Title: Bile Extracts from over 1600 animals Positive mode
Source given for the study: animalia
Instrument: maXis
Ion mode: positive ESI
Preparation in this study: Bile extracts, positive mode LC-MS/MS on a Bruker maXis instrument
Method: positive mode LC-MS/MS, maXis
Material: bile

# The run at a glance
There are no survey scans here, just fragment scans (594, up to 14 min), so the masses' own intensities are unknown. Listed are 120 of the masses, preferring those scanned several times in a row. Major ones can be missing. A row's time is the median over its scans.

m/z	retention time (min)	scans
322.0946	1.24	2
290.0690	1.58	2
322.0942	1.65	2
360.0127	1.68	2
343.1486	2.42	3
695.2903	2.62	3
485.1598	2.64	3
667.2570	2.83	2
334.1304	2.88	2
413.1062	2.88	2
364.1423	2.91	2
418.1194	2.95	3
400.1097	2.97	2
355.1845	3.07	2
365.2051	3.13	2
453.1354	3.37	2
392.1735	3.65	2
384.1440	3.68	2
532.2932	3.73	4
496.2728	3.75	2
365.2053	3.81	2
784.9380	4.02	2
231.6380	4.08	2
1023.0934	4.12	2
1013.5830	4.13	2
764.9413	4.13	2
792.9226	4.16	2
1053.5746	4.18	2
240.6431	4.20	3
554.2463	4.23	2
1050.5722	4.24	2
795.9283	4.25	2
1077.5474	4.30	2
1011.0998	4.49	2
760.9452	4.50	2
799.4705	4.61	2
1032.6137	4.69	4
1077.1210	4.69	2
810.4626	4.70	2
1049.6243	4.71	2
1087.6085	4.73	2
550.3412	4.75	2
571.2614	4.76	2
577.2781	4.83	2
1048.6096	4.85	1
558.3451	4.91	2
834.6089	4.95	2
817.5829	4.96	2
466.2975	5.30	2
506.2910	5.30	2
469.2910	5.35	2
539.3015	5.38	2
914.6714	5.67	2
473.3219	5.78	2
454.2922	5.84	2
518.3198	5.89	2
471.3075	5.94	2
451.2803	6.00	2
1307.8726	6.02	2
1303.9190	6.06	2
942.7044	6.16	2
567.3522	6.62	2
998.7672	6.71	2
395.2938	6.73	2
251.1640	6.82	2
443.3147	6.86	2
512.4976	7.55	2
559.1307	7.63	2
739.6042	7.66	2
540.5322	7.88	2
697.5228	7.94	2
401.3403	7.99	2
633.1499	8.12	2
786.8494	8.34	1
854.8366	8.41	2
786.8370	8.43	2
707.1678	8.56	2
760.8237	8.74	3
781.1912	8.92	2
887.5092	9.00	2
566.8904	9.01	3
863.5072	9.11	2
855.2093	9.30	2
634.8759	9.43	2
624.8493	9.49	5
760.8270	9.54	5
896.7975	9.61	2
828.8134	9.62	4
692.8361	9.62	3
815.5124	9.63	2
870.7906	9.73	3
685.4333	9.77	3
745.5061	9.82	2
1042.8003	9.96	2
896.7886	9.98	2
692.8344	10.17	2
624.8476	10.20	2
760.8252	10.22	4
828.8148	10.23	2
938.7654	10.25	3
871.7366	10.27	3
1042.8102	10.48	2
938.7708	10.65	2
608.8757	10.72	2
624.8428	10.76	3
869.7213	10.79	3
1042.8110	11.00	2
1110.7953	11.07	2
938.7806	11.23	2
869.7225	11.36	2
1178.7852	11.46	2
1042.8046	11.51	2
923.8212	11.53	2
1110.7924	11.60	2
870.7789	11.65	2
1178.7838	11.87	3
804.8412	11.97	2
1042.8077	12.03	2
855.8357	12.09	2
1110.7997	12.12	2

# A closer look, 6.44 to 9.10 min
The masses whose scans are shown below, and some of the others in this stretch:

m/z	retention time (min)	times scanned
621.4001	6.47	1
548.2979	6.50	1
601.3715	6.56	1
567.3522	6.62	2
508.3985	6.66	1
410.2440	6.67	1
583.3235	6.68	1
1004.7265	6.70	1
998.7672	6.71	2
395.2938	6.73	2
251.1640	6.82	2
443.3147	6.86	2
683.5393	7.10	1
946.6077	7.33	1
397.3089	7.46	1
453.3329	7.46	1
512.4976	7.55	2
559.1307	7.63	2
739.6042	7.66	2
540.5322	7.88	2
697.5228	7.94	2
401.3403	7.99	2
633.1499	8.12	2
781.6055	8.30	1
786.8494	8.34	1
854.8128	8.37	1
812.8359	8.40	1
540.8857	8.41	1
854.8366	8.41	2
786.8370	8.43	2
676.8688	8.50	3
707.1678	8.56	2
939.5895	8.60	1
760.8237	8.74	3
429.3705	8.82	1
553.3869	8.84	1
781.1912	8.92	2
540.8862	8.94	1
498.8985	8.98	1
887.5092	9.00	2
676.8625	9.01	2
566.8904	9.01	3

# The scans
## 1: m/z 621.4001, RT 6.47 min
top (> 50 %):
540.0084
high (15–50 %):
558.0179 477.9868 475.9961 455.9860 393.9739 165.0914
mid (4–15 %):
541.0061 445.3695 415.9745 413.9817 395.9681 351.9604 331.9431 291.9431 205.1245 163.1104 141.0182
Tentative composition C35H57O9+. A better scan would help confirm this. Much of the strong signal is not assigned to this ion.

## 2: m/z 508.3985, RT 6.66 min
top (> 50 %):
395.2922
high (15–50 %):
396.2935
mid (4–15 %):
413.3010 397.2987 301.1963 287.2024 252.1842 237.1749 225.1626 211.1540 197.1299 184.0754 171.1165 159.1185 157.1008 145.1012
By mass alone: 171.1165 C13H15+, 157.1008 C12H13+, 145.1012 C11H13+.

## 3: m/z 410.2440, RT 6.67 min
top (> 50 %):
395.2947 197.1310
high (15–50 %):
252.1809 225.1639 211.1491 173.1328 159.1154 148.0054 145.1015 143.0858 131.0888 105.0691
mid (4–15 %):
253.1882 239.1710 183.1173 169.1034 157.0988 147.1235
By mass alone: 173.1328 C13H17+, 147.1235 C5H15N4O+, 145.1015 C11H13+, 143.0858 C11H11+, 105.0691 C8H9+.

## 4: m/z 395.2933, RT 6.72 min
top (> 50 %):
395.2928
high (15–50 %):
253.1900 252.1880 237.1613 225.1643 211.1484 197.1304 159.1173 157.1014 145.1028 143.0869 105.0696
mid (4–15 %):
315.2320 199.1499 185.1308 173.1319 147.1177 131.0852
By mass alone: 173.1319 C13H17+, 159.1173 C12H15+, 157.1014 C12H13+, 131.0852 C10H11+, 105.0696 C8H9+.

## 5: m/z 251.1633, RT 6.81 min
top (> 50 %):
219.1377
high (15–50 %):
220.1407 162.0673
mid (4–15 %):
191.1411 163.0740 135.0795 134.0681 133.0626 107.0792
Losses from the precursor: CH4O to 219.1377. Ranked ion formulas (unconfirmed): C15H23O3+ 0.62. Assuming C15H23O3+: peaks explained: 219.1377 C14H19O2+, 163.0740 C10H11O2+, 135.0795 C9H11O+.

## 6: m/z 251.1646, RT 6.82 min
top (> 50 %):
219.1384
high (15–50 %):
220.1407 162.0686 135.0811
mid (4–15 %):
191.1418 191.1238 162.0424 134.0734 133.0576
Losses from the precursor: CH4O to 219.1384. Ranked ion formulas (unconfirmed): C15H23O3+ 0.68. If right, neutral C15H22O3, [M+H]+. Assuming C15H23O3+: fragment formulas: 219.1384 C14H19O2+, 191.1418 C13H19O+, 135.0811 C9H11O+.

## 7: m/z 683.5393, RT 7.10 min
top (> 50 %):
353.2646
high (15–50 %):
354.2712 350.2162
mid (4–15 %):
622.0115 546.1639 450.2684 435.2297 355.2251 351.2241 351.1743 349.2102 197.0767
Ion formula C38H76NaO8+; adduct and structure open. A better scan would help confirm this. Estimated probability 0.95.
Annotated peaks: 353.2646 = C19H38NaO4+

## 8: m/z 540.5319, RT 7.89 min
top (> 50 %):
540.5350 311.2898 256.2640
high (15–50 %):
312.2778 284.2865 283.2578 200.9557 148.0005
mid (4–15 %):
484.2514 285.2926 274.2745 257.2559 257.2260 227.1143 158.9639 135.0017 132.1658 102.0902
Tentative composition C34H70NO3+. A better scan would help confirm this. Much of the strong signal is not assigned to this ion.

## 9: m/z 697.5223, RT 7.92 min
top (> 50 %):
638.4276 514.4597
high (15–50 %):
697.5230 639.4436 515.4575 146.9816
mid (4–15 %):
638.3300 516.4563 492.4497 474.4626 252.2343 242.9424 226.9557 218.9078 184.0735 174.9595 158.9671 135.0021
Probably SM 32:1;O2, C37H75N2O6P, as [M+Na]+. A better scan would help confirm this. Estimated probability 0.85.
Annotated peaks: 697.5230 = C37H75N2NaO6P+ precursor; 639.4436 = C33H65N2NaO6P+ loss of C4H10; 474.4626 = C30H61NNaO+; 146.9816 = C2H5NaO4P+

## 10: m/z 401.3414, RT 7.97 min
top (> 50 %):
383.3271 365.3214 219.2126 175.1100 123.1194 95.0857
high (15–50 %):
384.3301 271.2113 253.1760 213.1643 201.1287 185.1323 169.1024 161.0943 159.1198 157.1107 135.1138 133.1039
Losses from the precursor: 2 H2O to 365.3214. By mass alone: 95.0857 C7H11+.

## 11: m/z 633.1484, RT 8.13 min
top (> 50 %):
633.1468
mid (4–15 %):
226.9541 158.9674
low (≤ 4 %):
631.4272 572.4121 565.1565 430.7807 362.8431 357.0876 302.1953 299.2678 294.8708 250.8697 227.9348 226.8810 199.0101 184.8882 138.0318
Reads as siloxane background ion. A better scan would help confirm this. Estimated probability 0.93.

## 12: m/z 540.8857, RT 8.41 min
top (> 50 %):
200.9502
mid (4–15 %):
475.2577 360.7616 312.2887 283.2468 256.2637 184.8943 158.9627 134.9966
Reads as inorganic or metal-containing ion. A better scan would help confirm this. Estimated probability 0.56.

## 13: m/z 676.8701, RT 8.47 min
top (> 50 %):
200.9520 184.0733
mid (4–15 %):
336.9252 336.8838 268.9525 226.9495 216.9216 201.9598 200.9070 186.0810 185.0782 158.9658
Reads as inorganic or metal-containing ion. Estimated probability 0.80.

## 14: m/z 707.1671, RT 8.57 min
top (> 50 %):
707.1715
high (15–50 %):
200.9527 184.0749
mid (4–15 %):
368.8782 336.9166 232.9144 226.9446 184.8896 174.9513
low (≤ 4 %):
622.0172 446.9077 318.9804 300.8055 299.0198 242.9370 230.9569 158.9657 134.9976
Reads as siloxane background ion. A better scan would help confirm this. Estimated probability 0.93.

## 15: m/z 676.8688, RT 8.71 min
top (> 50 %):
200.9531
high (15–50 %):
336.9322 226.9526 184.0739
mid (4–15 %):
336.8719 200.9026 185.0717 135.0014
Reads as inorganic or metal-containing ion. Estimated probability 0.80.

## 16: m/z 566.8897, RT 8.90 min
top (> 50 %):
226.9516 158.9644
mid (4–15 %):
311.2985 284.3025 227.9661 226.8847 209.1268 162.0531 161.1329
Reads as salt cluster ion. Estimated probability 0.86.

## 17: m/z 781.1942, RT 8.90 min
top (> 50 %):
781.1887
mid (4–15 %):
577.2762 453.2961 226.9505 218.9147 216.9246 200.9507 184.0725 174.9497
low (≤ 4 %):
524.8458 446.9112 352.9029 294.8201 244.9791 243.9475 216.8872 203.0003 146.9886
Reads as siloxane background ion. A better scan would help confirm this. Estimated probability 0.93.

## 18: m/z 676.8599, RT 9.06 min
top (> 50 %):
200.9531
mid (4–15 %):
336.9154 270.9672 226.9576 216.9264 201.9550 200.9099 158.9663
Reads as inorganic or metal-containing ion. Estimated probability 0.80.

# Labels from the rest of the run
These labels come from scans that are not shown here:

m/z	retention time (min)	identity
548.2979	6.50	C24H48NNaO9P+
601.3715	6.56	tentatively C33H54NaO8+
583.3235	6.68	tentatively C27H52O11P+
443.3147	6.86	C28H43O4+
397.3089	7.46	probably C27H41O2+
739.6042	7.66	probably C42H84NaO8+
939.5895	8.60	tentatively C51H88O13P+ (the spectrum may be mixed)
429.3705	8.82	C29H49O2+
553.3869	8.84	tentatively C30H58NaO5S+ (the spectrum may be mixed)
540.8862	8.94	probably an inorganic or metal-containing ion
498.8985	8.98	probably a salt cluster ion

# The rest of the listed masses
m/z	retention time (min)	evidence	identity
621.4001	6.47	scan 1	tentatively C35H57O9+ (the spectrum may be mixed)
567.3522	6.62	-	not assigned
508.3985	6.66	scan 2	not assigned
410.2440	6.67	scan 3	not assigned
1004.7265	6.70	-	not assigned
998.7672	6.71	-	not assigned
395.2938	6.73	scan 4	not assigned
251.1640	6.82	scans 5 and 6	not assigned
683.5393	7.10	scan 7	probably C38H76NaO8+
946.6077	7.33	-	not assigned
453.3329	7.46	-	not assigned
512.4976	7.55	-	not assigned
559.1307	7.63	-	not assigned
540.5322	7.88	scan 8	tentatively C34H70NO3+ (the spectrum may be mixed)
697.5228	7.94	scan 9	likely SM 32:1;O2, C37H75N2O6P [M+Na]+
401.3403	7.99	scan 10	not assigned
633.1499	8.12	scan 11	probably a siloxane background ion
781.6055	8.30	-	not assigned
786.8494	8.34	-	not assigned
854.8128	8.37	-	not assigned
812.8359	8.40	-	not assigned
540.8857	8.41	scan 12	probably an inorganic or metal-containing ion
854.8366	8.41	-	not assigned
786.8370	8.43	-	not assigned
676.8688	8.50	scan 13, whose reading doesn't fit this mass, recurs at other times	not assigned (perhaps background, or a peak's tail)
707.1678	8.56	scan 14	probably a siloxane background ion
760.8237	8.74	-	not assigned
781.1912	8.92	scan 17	probably a siloxane background ion
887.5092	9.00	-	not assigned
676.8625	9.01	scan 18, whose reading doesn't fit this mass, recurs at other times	not assigned (perhaps background, or a peak's tail)
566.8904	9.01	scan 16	probably a salt cluster ion